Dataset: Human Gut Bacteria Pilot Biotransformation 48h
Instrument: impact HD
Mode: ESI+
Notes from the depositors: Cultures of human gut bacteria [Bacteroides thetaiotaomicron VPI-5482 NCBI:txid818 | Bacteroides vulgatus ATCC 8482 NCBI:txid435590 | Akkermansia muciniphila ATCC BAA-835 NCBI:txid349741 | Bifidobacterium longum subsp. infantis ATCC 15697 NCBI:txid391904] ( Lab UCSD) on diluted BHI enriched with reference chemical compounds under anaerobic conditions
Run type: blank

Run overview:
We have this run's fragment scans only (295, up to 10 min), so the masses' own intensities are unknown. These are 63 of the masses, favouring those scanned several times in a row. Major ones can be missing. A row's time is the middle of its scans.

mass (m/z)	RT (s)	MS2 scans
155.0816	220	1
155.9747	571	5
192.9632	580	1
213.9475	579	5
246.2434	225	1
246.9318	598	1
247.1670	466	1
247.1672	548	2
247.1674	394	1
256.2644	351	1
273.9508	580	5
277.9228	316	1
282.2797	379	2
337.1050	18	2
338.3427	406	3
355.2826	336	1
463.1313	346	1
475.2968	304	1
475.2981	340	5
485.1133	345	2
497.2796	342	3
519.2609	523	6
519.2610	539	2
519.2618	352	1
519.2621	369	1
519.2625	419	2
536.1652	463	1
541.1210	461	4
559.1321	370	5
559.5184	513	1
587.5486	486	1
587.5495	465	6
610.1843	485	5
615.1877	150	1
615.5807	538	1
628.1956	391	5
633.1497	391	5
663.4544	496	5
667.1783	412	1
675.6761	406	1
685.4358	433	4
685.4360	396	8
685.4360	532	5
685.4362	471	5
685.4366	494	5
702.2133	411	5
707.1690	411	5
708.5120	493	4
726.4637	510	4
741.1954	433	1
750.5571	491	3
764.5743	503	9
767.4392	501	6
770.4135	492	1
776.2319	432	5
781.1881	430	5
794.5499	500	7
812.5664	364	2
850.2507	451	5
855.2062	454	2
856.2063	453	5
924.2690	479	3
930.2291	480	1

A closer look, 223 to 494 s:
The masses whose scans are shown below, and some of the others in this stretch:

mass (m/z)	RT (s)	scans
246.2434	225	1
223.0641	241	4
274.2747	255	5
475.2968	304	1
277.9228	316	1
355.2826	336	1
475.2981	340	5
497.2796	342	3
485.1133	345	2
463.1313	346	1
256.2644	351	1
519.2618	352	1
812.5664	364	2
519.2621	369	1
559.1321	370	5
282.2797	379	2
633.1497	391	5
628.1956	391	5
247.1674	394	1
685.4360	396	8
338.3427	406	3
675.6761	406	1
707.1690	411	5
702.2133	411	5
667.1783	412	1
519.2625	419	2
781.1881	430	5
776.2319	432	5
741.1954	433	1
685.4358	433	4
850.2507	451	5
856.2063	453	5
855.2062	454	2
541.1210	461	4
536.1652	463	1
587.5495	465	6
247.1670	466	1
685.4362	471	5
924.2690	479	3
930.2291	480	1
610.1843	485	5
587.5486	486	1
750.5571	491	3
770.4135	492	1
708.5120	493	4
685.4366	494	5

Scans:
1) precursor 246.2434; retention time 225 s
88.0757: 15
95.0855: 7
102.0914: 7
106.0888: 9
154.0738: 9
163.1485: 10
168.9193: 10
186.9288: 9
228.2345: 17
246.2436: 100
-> Best ion formula, uncertain: C14H32NO2+.
Annotated peaks: 88.0757 = C4H10NO+ (loss of C10H22O) | 95.0855 = C7H11+ | 102.0914 = C5H12NO+ (loss of C9H20O) | 228.2345 = C14H30NO+ (loss of H2O) | 246.2436 = precursor

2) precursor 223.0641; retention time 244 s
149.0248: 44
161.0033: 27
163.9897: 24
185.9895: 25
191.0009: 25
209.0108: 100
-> Probably not a sample metabolite as such: iron adduct ion, FeC8H18NONa+. A better scan would help confirm this.

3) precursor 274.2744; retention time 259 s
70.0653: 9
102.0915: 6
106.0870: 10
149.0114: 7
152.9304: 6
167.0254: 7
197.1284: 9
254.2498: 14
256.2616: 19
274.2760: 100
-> Ion formula C16H36NO2+; adduct and structure open.

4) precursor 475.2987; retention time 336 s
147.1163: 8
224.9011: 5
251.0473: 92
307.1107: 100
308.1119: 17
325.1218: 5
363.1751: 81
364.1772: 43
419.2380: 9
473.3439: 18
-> Likely formula C28H43O4P ([M+H]+, ion C28H44O4P+). Likely class: Organic phosphoric acids and derivatives.
Annotated peaks: 147.1163 = C11H15+ | 251.0473 = C12H12O4P+ | 307.1107 = C16H20O4P+ (loss of C12H24) | 363.1751 = C20H28O4P+ (loss of C8H16) | 419.2380 = C24H36O4P+ (loss of C4H8)

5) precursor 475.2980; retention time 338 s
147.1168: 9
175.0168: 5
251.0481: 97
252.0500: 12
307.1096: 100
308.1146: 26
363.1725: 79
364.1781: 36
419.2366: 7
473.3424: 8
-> Likely formula C28H43O4P ([M+H]+, ion C28H44O4P+). Likely class: Organic phosphoric acids and derivatives.
Annotated peaks: 147.1168 = C11H15+ | 175.0168 = C6H8O4P+ | 307.1096 = C16H20O4P+ (loss of C12H24) | 363.1725 = C20H28O4P+ (loss of C8H16) | 419.2366 = C24H36O4P+ (loss of C4H8)

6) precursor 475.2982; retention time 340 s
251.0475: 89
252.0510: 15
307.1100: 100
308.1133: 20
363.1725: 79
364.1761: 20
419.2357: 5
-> Likely formula C28H43O4P ([M+H]+, ion C28H44O4P+). Likely class: Organic phosphoric acids and derivatives.
Annotated peaks: 251.0475 = C12H12O4P+ | 307.1100 = C16H20O4P+ (loss of C12H24) | 363.1725 = C20H28O4P+ (loss of C8H16) | 419.2357 = C24H36O4P+ (loss of C4H8)

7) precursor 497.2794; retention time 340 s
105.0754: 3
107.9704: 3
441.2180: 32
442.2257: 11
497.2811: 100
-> Appears at about the same time as scan 4, and together they fit one molecule, C28H43O4P, as [M+H]+ there and [M+Na]+ here. Going by this scan only: [M+H]+ of C24H40N4O5S; best candidate, uncertain: Cc1c(C)c(S(=O)(=O)NC(N)=NCCCC(N)C(=O)OC(C)(C)C)c(C)c2c1OC(C)(C)CC2. A better scan would help confirm this.
Structure candidates for C24H40N4O5S [M+H]+, most likely first: Cc1c(C)c(S(=O)(=O)NC(N)=NCCCC(N)C(=O)OC(C)(C)C)c(C)c2c1OC(C)(C)CC2 60% | none of these 40%
Annotated peaks: 441.2180 = C20H33N4O5S+ (loss of C4H8) | 442.2257 = C20H34N4O5S+• | 497.2811 = precursor

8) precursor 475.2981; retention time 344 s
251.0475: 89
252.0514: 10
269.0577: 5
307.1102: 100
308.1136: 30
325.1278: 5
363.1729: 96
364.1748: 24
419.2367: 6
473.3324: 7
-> Likely formula C28H43O4P ([M+H]+, ion C28H44O4P+). Likely class: Organic phosphoric acids and derivatives.
Annotated peaks: 251.0475 = C12H12O4P+ | 307.1102 = C16H20O4P+ (loss of C12H24) | 363.1729 = C20H28O4P+ (loss of C8H16) | 419.2367 = C24H36O4P+ (loss of C4H8)

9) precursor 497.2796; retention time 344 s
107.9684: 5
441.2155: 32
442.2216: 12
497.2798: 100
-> Elutes with scan 4, and together they fit one molecule, C28H43O4P, as [M+H]+ there and [M+Na]+ here. From this scan alone: [M+H]+ of C24H40N4O5S; best candidate, uncertain: Cc1c(C)c(S(=O)(=O)NC(N)=NCCCC(N)C(=O)OC(C)(C)C)c(C)c2c1OC(C)(C)CC2. A better scan would help confirm this.
Structure candidates for C24H40N4O5S [M+H]+, most likely first: Cc1c(C)c(S(=O)(=O)NC(N)=NCCCC(N)C(=O)OC(C)(C)C)c(C)c2c1OC(C)(C)CC2 62% | none of these 38%
Annotated peaks: 441.2155 = C20H33N4O5S+ (loss of C4H8) | 497.2798 = precursor

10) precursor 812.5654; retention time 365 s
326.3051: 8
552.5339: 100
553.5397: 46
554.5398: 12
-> Likely formula C41H82NO12P ([M+H]+, ion C41H83NO12P+).
Annotated peaks: 326.3051 = C20H40NO2+ | 552.5339 = C35H70NO3+

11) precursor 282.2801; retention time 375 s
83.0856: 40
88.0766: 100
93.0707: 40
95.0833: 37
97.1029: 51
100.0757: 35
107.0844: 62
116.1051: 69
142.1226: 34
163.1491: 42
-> Likely formula C18H35NO ([M+H]+, ion C18H36NO+). Likely class: Fatty Acyls.
Annotated peaks: 83.0856 = C6H11+ (loss of C12H25NO) | 88.0766 = C4H10NO+ (loss of C14H26) | 93.0707 = C7H9+ | 100.0757 = C5H10NO+ (loss of C13H26) | 142.1226 = C8H16NO+ (loss of C10H20)

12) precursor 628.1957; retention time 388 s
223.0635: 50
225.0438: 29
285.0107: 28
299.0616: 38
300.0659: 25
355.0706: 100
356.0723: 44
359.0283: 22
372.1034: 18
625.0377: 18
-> Likely siloxane background ion.

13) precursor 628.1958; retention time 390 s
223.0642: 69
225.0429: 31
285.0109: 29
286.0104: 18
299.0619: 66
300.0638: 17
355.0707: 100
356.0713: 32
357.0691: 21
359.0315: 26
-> Likely siloxane background ion.

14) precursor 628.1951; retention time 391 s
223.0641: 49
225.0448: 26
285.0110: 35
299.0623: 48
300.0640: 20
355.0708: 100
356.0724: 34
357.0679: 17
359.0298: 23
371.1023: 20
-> Likely siloxane background ion.

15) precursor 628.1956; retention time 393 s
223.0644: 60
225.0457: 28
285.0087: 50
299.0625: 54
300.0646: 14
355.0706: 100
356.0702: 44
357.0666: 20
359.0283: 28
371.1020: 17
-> Likely siloxane background ion.

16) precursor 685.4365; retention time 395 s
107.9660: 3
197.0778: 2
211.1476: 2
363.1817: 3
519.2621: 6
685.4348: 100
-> [M+Na]+ of C42H63O4P; best candidate, uncertain: Tris(2,4-di-tert-butylphenyl)phosphate, CC(C)(C)c1ccc(OP(=O)(Oc2ccc(C(C)(C)C)cc2C(C)(C)C)Oc2ccc(C(C)(C)C)cc2C(C)(C)C)c(C(C)(C)C)c1. This ion alone may not settle the call.
Annotated peaks: 519.2621 = C30H41NaO4P+ (loss of C12H22) | 685.4348 = precursor

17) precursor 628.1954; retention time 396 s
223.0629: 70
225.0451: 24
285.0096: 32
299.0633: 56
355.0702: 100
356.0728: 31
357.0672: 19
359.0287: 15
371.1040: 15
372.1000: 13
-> Likely siloxane background ion.

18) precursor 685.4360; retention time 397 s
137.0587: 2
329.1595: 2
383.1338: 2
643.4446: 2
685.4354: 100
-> Best ion formula, uncertain: C42H63NaO4P+. This ion alone may not settle the call.

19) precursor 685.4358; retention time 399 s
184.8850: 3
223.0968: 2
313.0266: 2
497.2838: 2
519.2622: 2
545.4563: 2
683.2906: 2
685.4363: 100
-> Best ion formula, uncertain: C42H63NaO4P+. This ion alone may not settle the call.

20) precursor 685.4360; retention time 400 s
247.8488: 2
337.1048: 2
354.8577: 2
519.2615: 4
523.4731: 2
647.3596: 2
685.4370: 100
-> Ion formula C42H63NaO4P+; adduct and structure open. This ion alone may not settle the call.

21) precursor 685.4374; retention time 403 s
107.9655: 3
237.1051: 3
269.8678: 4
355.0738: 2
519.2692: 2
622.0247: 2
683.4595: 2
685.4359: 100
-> Best ion formula, uncertain: C42H63NaO4P+. This ion alone may not settle the call.

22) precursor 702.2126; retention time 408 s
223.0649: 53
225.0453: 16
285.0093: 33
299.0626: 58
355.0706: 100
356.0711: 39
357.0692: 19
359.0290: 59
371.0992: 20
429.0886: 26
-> Likely siloxane background ion.

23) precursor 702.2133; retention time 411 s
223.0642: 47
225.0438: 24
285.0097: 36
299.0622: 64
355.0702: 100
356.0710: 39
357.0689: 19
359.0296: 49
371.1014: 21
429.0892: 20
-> Likely siloxane background ion.

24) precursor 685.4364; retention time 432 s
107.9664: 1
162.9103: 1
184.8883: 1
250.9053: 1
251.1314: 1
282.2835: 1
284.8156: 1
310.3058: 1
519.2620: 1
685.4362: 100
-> Likely siloxane background ion. A better scan would help confirm this.

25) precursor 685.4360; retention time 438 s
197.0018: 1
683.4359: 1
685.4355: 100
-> Likely siloxane background ion. A better scan would help confirm this.

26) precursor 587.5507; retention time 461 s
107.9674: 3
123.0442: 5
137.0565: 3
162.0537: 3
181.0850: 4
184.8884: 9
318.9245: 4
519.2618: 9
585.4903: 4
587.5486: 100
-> Likely inorganic or metal-containing ion. A better scan would help confirm this.

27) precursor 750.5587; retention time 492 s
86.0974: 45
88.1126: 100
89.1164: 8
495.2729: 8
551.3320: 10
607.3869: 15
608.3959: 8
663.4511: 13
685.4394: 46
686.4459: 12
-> Low-mass fragments fit 88.1126 C5H14N+, 86.0974 C5H12N+. No confident formula. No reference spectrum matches.

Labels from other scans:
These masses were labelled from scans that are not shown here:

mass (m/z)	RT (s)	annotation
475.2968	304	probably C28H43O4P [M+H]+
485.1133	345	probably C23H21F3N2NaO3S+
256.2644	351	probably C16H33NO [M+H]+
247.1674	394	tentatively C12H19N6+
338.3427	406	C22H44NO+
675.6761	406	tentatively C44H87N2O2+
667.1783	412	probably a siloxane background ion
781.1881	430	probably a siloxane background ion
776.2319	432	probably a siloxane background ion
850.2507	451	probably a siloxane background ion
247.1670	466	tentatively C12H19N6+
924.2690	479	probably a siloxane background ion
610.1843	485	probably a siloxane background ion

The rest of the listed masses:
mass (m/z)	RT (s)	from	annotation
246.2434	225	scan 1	tentatively C14H32NO2+
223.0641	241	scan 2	probably an iron adduct ion
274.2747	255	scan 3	probably C16H36NO2+
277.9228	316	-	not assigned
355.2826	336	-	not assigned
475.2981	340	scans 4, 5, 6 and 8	probably C28H43O4P [M+H]+
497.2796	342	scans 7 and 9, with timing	tentatively Cc1c(C)c(S(=O)(=O)NC(N)=NCCCC(N)C(=O)OC(C)(C)C)c(C)c2c1OC(C)(C)CC2, C24H40N4O5S [M+H]+, though it may just be [M+Na]+ of the molecule that gives 475.2981 (C28H43O4P)
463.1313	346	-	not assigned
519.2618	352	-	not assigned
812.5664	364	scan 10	probably C41H82NO12P [M+H]+
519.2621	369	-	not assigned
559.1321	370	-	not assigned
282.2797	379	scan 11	probably C18H35NO [M+H]+
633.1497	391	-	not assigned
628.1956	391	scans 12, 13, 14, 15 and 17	probably a siloxane background ion
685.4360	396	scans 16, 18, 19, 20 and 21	tentatively Tris(2,4-di-tert-butylphenyl)phosphate, C42H63O4P [M+Na]+, usually a lab contaminant
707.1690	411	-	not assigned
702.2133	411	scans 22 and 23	probably a siloxane background ion
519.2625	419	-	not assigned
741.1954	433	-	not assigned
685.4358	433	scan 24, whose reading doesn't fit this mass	not assigned
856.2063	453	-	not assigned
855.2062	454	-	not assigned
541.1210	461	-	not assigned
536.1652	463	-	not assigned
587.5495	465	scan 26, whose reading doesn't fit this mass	not assigned
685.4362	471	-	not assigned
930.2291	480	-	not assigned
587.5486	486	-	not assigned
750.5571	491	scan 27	not assigned
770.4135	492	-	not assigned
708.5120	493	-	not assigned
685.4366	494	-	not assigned